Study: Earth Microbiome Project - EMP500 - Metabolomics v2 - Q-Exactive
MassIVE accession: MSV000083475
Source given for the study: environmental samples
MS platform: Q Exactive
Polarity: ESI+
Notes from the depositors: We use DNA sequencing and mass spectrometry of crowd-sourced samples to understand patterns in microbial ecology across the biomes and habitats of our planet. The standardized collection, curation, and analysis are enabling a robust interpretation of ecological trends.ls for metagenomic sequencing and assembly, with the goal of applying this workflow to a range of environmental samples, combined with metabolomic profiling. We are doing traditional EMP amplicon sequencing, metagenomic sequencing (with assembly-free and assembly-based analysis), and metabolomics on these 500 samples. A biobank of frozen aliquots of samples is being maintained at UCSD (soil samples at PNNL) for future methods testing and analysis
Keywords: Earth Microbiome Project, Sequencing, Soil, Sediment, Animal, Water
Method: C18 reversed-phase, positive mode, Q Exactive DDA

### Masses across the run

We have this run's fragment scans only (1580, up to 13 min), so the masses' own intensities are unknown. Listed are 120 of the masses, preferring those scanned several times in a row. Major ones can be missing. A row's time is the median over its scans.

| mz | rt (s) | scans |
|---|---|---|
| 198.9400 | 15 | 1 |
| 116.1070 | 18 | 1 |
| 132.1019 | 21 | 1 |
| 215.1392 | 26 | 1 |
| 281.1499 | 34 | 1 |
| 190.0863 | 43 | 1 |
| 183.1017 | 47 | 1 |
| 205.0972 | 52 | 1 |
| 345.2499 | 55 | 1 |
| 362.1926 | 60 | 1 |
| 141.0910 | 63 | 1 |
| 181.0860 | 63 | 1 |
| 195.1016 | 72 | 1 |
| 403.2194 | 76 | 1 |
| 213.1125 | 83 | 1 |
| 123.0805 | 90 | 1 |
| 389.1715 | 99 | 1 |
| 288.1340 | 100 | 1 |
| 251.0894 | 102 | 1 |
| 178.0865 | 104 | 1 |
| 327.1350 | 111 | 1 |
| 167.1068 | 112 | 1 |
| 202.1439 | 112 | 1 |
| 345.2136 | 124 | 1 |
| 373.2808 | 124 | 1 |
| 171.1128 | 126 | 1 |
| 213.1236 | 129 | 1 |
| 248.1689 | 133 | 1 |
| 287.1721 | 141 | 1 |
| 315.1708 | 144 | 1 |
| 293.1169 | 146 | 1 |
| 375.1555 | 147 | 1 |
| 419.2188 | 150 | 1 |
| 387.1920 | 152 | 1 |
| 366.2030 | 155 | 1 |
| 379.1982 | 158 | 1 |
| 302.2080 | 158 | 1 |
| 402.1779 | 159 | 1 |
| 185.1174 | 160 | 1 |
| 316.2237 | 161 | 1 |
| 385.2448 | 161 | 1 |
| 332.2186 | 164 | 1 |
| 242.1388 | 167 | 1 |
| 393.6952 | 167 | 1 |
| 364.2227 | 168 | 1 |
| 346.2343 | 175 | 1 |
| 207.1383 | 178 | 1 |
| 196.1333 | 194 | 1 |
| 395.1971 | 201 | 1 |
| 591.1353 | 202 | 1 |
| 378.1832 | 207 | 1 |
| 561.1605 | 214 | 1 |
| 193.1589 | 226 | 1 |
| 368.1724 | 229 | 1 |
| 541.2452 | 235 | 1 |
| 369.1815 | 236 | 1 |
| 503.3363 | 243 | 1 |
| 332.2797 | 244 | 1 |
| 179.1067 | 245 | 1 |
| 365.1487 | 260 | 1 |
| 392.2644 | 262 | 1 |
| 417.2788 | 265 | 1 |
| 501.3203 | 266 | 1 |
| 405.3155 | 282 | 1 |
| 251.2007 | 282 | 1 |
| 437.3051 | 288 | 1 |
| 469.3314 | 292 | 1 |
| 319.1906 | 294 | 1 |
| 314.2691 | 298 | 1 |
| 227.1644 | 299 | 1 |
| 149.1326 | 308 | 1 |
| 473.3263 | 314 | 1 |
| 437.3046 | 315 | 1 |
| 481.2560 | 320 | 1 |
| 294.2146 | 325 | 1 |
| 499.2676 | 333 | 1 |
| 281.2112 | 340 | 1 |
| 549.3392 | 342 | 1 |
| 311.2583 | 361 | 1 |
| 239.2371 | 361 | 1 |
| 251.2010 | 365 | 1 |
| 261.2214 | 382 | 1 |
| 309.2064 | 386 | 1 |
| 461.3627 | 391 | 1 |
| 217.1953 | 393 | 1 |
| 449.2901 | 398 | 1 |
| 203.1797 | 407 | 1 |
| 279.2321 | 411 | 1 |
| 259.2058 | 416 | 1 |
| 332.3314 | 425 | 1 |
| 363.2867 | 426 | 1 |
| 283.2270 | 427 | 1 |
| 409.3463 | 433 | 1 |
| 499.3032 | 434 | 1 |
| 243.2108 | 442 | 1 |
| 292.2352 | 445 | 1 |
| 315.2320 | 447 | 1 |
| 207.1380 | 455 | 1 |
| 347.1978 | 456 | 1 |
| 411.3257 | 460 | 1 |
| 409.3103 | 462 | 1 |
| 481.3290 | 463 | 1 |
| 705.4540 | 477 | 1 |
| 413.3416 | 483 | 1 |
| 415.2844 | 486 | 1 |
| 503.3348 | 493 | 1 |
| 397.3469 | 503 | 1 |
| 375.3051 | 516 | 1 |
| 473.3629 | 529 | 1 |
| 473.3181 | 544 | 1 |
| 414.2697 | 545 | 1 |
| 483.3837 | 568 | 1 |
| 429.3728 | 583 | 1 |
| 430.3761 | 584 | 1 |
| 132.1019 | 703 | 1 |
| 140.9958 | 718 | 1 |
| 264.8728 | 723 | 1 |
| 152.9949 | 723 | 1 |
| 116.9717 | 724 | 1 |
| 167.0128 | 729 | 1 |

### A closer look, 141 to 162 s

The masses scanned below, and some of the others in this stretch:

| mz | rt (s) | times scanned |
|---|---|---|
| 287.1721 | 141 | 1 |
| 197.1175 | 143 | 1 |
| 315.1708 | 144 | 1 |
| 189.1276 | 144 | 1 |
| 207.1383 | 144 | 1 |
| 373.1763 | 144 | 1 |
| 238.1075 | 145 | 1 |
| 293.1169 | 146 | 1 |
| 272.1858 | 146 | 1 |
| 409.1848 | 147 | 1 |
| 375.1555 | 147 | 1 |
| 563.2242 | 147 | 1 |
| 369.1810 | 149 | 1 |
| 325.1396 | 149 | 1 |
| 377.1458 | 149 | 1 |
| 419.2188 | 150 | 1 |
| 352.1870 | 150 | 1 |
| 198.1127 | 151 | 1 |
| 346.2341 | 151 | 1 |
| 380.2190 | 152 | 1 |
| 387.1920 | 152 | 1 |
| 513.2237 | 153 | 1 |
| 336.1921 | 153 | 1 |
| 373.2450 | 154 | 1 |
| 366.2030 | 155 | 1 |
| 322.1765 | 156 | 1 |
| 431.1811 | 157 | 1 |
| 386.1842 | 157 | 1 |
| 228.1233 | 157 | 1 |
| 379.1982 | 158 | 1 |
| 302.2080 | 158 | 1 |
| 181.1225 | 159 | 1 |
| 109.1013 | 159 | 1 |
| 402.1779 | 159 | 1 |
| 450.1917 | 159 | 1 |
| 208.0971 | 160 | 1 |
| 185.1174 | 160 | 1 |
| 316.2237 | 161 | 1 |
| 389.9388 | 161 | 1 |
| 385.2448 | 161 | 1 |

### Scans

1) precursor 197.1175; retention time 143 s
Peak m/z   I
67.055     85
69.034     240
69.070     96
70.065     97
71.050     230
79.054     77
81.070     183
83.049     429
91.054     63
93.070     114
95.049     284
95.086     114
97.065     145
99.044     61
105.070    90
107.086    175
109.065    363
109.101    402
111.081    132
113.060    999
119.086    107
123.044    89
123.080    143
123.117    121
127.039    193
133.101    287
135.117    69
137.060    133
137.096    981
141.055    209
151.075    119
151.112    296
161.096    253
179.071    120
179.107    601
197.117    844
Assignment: C11H17O3+; most likely C11H16O3 as [M+H]+. No structure assigned.
Assigned peaks:
197.117 C11H17O3+ precursor
179.107 C11H15O2+
161.096 C11H13O+
151.112 C10H15O+
151.075 C9H11O2+
141.055 C7H9O3+
137.096 C9H13O+
137.060 C8H9O2+
127.039 C6H7O3+
123.117 C9H15+
123.080 C8H11O+
123.044 C7H7O2+
119.086 C9H11+
113.060 C6H9O2+
111.081 C7H11O+
109.101 C8H13+
109.065 C7H9O+
107.086 C8H11+
105.070 C8H9+
99.044 C5H7O2+
97.065 C6H9O+
95.086 C7H11+
95.049 C6H7O+
93.070 C7H9+
91.054 C7H7+
83.049 C5H7O+
81.070 C6H9+
79.054 C6H7+
71.050 C4H7O+
69.070 C5H9+
69.034 C4H5O+
67.055 C5H7+

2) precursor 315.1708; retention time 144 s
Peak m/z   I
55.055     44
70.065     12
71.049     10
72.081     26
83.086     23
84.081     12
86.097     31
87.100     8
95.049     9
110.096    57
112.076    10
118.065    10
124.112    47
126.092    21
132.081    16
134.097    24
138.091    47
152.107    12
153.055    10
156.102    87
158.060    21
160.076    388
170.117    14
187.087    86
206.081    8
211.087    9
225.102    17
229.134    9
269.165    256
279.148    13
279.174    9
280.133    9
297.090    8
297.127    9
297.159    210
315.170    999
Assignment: C18H23N2O3+; most likely C18H22N2O3 as [M+H]+. No structure assigned.
Assigned peaks:
315.170 C18H23N2O3+ precursor
297.159 C18H21N2O2+
269.165 C17H21N2O+
225.102 C14H13N2O+
187.087 C11H11N2O+
160.076 C10H10NO+
158.060 C10H8NO+
156.102 C8H14NO2+
138.091 C8H12NO+
134.097 C9H12N+
132.081 C9H10N+
126.092 C7H12NO+
124.112 C8H14N+
110.096 C7H12N+
86.097 C5H12N+
83.086 C6H11+
72.081 C4H10N+
55.055 C4H7+

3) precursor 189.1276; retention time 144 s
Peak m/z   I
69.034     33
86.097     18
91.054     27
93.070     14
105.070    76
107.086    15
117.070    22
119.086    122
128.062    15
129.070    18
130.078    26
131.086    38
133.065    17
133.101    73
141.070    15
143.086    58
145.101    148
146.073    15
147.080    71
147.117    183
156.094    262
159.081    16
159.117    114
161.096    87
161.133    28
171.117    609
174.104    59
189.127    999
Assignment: Composition C13H17O+; not identified further.
Assigned peaks:
189.127 C13H17O+ precursor
171.117 C13H15+
161.133 C12H17+
161.096 C11H13O+
159.117 C12H15+
156.094 C12H12+•
147.080 C10H11O+
145.101 C11H13+
143.086 C11H11+
131.086 C10H11+
119.086 C9H11+
105.070 C8H9+
91.054 C7H7+
69.034 C4H5O+

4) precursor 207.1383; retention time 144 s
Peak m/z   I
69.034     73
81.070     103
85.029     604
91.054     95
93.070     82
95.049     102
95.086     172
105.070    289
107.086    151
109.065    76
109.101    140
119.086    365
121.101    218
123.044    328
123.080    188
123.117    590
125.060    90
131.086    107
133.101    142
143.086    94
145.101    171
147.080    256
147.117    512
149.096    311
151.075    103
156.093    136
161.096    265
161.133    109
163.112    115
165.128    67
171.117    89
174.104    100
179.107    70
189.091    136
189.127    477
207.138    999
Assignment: Composition C13H19O2+; not identified further.
Assigned peaks:
207.138 C13H19O2+ precursor
189.127 C13H17O+
179.107 C11H15O2+
174.104 C12H14O+•
171.117 C13H15+
165.128 C11H17O+
163.112 C11H15O+
161.133 C12H17+
161.096 C11H13O+
156.093 C12H12+•
151.075 C9H11O2+
149.096 C10H13O+
147.080 C10H11O+
145.101 C11H13+
143.086 C11H11+
131.086 C10H11+
125.060 C7H9O2+
123.117 C9H15+
123.080 C8H11O+
123.044 C7H7O2+
119.086 C9H11+
109.101 C8H13+
109.065 C7H9O+
107.086 C8H11+
105.070 C8H9+
95.086 C7H11+
95.049 C6H7O+
93.070 C7H9+
91.054 C7H7+
85.029 C4H5O2+
81.070 C6H9+
69.034 C4H5O+

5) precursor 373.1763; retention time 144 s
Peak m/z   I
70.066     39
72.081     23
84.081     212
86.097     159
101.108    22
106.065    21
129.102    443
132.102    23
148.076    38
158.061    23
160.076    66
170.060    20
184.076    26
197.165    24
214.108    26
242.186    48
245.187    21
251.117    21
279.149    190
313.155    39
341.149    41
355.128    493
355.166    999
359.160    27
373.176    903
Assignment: C20H25N2O5+; most likely C20H24N2O5 as [M+H]+. No structure assigned.
Assigned peaks:
373.176 C20H25N2O5+ precursor
355.166 C20H23N2O4+
341.149 C19H21N2O4+
279.149 C18H19N2O+
160.076 C10H10NO+
129.102 C6H13N2O+
86.097 C5H12N+
84.081 C5H10N+

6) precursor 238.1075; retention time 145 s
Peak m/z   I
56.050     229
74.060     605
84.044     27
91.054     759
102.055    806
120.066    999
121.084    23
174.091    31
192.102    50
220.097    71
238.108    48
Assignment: C12H15NO4, [M+H]+, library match (level 2). SMILES O=C(O)C(NC(=O)Cc1ccccc1)C(C)O.
Assigned peaks:
238.108 C12H16NO4+ precursor
220.097 C12H14NO3+
192.102 C11H14NO2+
174.091 C11H12NO+
120.066 C4H10NO3+
102.055 C4H8NO2+
91.054 C7H7+ benzyl/tropylium
84.044 C4H6NO+
74.060 C3H8NO+
56.050 C3H6N+

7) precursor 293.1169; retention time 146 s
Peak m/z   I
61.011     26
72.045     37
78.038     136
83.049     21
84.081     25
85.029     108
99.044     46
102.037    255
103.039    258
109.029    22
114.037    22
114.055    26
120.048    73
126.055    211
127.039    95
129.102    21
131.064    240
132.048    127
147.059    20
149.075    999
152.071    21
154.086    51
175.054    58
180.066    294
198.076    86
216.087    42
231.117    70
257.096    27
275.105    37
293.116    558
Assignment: Composition C11H21N2O5S+; not identified further.
Assigned peaks:
293.116 C11H21N2O5S+ precursor
231.117 C10H19N2O2S+
216.087 C9H14NO5+
198.076 C9H12NO4+
180.066 C9H10NO3+
175.054 C6H11N2O2S+
154.086 C8H12NO2+
149.075 C5H13N2OS+
132.048 C5H10NOS+
131.064 C5H11N2S+
127.039 C6H7O3+
126.055 C6H8NO2+
120.048 C4H10NOS+
103.039 C4H7O3+
102.037 C4H8NS+
99.044 C5H7O2+
85.029 C4H5O2+
78.038 C2H8NS+

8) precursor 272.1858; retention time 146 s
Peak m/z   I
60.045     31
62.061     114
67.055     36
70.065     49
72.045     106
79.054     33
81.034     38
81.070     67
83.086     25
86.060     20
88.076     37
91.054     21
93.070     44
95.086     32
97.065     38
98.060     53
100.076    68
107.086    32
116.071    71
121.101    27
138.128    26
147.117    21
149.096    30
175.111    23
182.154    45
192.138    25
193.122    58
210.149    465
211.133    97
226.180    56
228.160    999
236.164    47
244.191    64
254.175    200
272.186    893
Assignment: Composition C14H26NO4+; not identified further.
Assigned peaks:
272.186 C14H26NO4+ precursor
254.175 C14H24NO3+
244.191 C13H26NO3+
236.164 C14H22NO2+
228.160 C12H22NO3+
226.180 C13H24NO2+
211.133 C12H19O3+
210.149 C12H20NO2+
193.122 C12H17O2+
182.154 C11H20NO+
116.071 C5H10NO2+
100.076 C5H10NO+
98.060 C5H8NO+
93.070 C7H9+
81.070 C6H9+
72.045 C3H6NO+
70.065 C4H8N+
62.061 C2H8NO+

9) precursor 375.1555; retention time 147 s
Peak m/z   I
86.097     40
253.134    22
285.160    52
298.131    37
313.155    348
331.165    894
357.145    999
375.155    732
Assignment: C19H23N2O6+; most likely C19H22N2O6 as [M+H]+. No structure assigned.
Assigned peaks:
375.155 C19H23N2O6+ precursor
357.145 C19H21N2O5+
331.165 C18H23N2O4+
313.155 C18H21N2O3+
285.160 C17H21N2O2+

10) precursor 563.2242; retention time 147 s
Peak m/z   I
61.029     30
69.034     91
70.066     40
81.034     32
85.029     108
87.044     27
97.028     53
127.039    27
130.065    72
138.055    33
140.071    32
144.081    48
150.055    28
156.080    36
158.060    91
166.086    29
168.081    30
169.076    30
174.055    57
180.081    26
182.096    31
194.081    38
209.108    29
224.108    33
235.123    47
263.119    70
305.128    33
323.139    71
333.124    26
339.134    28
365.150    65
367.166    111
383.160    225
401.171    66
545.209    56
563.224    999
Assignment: C27H35N2O11+; most likely C27H34N2O11 as [M+H]+. No structure assigned.
Assigned peaks:
563.224 C27H35N2O11+ precursor
401.171 C21H25N2O6+
383.160 C21H23N2O5+
367.166 C21H23N2O4+
365.150 C21H21N2O4+
339.134 C19H19N2O4+
323.139 C19H19N2O3+
263.119 C17H15N2O+
235.123 C16H15N2+
224.108 C15H14NO+
209.108 C14H13N2+
194.081 C10H12NO3+
182.096 C13H12N+
180.081 C13H10N+
174.055 C10H8NO2+
169.076 C11H9N2+
168.081 C12H10N+
166.086 C9H12NO2+
158.060 C10H8NO+
156.080 C11H10N+
150.055 C8H8NO2+
144.081 C10H10N+
140.071 C7H10NO2+
138.055 C7H8NO2+
130.065 C9H8N+
127.039 C6H7O3+
97.028 C5H5O2+
87.044 C4H7O2+
85.029 C4H5O2+
81.034 C5H5O+
70.066 C4H8N+
69.034 C4H5O+
61.029 C2H5O2+

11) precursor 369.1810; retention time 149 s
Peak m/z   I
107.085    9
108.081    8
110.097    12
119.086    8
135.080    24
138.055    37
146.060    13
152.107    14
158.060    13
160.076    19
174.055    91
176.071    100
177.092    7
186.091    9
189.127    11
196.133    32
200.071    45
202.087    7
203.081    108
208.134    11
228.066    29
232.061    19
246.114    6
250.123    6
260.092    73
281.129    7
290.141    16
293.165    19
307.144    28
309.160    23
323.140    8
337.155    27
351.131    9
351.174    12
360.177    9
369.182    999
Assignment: Composition C21H25N2O4+; not identified further.
Assigned peaks:
369.182 C21H25N2O4+ precursor
337.155 C20H21N2O3+
323.140 C19H19N2O3+
309.160 C19H21N2O2+
307.144 C19H19N2O2+
293.165 C19H21N2O+
290.141 C19H18N2O+•
281.129 C17H17N2O2+
260.092 C14H14NO4+
250.123 C17H16NO+
232.061 C12H10NO4+
228.066 C13H10NO3+
208.134 C12H18NO2+
203.081 C11H11N2O2+
202.087 C12H12NO2+
200.071 C12H10NO2+
196.133 C11H18NO2+
189.127 C13H17O+
186.091 C12H12NO+
177.092 C11H13O2+
176.071 C10H10NO2+
174.055 C10H8NO2+
160.076 C10H10NO+
158.060 C10H8NO+
152.107 C9H14NO+
146.060 C9H8NO+
138.055 C7H8NO2+
135.080 C9H11O+
119.086 C9H11+
110.097 C7H12N+
108.081 C7H10N+
107.085 C8H11+

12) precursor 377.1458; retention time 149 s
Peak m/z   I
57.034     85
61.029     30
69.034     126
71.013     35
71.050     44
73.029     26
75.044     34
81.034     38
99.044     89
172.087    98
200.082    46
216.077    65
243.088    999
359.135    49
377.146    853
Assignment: C17H20N4O6, seen as [M+H]+. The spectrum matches Riboflavin, Cc1cc2nc3c(O)nc(=O)nc-3n(CC(O)C(O)C(O)CO)c2cc1C (MSI level 2). Belongs to Organoheterocyclic compounds / Pteridines and derivatives.
Assigned peaks:
377.146 C17H21N4O6+ precursor
359.135 C17H19N4O5+
243.088 C12H11N4O2+
216.077 C11H10N3O2+
200.082 C11H10N3O+
172.087 C10H10N3+
99.044 C5H7O2+
81.034 C5H5O+
75.044 C3H7O2+
73.029 C3H5O2+
71.050 C4H7O+
71.013 C3H3O2+
69.034 C4H5O+
61.029 C2H5O2+
57.034 C3H5O+

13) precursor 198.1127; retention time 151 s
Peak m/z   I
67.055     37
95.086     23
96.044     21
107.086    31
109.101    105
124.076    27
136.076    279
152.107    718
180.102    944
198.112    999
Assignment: C10H16NO3+; most likely C10H15NO3 as [M+H]+. No structure assigned.
Assigned peaks:
198.112 C10H16NO3+ precursor
180.102 C10H14NO2+
152.107 C9H14NO+
136.076 C8H10NO+
109.101 C8H13+

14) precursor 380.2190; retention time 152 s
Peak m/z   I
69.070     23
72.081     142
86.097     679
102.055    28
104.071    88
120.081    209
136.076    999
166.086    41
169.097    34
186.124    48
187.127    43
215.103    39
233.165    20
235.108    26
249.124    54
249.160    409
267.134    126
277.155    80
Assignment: C19H30N3O5+; most likely C19H29N3O5 as [M+H]+. No structure assigned.
Assigned peaks:
277.155 C15H21N2O3+
267.134 C13H19N2O4+
249.160 C14H21N2O2+
249.124 C13H17N2O3+
186.124 C8H16N3O2+
166.086 C9H12NO2+
136.076 C8H10NO+
120.081 C8H10N+
104.071 C4H10NO2+
86.097 C5H12N+
72.081 C4H10N+

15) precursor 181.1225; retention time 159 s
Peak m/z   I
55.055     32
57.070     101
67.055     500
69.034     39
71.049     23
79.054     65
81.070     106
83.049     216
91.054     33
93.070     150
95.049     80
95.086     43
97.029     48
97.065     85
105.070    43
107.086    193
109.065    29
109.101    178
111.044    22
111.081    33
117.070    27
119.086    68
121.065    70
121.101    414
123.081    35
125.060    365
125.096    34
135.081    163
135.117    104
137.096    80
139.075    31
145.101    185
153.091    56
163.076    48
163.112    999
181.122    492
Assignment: C11H17O2+; most likely C11H16O2 as [M+H]+. No structure assigned.
Assigned peaks:
181.122 C11H17O2+ precursor
163.112 C11H15O+
153.091 C9H13O2+
145.101 C11H13+
137.096 C9H13O+
135.081 C9H11O+
125.060 C7H9O2+
121.065 C8H9O+
119.086 C9H11+
109.101 C8H13+
107.086 C8H11+
105.070 C8H9+
97.065 C6H9O+
97.029 C5H5O2+
95.086 C7H11+
95.049 C6H7O+
93.070 C7H9+
83.049 C5H7O+
81.070 C6H9+
79.054 C6H7+
67.055 C5H7+
57.070 C4H9+
Structure candidates for C11H16O2 [M+H]+, most likely first:
Dihydroactinidiolide, CC1(C)CCCC2(C)OC(=O)C=C12 (27%)
4-(4-methylpent-3-enyl)-2,3-dihydropyran-6-one, CC(C)=CCCC1=CC(=O)OCC1 (5%)
not listed (68%)

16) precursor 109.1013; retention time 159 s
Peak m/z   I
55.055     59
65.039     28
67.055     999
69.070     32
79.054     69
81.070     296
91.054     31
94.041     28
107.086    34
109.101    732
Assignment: Composition C8H13+; not identified further. May be an in-source fragment.
Assigned peaks:
109.101 C8H13+ precursor
81.070 C6H9+
79.054 C6H7+
67.055 C5H7+
55.055 C4H7+

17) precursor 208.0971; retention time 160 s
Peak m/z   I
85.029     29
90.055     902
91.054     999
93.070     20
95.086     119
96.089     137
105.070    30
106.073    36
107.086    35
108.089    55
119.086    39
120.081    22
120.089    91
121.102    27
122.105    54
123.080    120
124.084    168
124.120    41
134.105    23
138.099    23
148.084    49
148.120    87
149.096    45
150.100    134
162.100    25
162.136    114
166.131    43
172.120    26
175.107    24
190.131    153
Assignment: C11H14NO3+; most likely C11H13NO3 as [M+H]+. No structure assigned.
Assigned peaks:
149.096 C10H13O+
123.080 C8H11O+
95.086 C7H11+
91.054 C7H7+
90.055 C3H8NO2+
Structure candidates for C11H13NO3 [M+H]+, most likely first:
phenylacetylalanine, CC(NC(=O)Cc1ccccc1)C(=O)O (35%)
not listed (65%)

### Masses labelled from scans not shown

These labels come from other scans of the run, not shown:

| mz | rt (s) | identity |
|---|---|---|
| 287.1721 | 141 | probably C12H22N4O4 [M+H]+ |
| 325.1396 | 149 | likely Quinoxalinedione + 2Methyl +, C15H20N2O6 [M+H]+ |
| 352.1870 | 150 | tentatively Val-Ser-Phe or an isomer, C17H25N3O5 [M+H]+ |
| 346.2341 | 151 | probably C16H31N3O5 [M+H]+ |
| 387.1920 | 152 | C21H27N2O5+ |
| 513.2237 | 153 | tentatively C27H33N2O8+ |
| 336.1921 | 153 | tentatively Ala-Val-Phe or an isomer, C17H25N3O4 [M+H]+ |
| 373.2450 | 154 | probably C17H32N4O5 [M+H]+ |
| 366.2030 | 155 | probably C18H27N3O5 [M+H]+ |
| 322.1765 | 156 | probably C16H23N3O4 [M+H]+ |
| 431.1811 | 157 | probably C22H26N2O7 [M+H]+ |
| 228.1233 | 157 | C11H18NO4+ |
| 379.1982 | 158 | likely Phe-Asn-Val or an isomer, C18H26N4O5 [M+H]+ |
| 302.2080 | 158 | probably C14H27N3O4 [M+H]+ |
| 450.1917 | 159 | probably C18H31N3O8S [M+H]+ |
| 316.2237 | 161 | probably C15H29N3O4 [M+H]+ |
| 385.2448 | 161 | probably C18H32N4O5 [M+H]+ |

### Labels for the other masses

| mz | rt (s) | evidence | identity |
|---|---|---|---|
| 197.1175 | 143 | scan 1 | probably C11H16O3 [M+H]+ |
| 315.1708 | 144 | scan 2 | probably C18H22N2O3 [M+H]+ |
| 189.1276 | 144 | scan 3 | C13H17O+ |
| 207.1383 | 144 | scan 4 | C13H19O2+ |
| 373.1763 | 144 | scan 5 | probably C20H24N2O5 [M+H]+ |
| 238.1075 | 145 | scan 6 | putatively CC(O)C(NC(=O)Cc1ccccc1)C(=O)O, C12H15NO4 [M+H]+ |
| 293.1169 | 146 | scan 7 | C11H21N2O5S+ |
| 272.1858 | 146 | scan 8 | C14H26NO4+ |
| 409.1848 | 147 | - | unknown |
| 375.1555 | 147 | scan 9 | probably C19H22N2O6 [M+H]+ |
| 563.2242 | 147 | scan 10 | probably C27H34N2O11 [M+H]+ |
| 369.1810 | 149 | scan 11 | C21H25N2O4+ |
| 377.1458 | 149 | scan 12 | putatively Riboflavin, C17H20N4O6 [M+H]+ |
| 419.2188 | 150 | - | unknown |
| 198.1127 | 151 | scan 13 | probably C10H15NO3 [M+H]+ |
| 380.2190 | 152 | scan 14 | probably C19H29N3O5 [M+H]+ |
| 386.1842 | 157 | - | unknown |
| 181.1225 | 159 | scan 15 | probably C11H16O2 [M+H]+ |
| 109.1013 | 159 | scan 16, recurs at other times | C8H13+ (perhaps background, or a peak's tail) |
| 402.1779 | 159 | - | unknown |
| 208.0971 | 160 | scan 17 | probably C11H13NO3 [M+H]+ |
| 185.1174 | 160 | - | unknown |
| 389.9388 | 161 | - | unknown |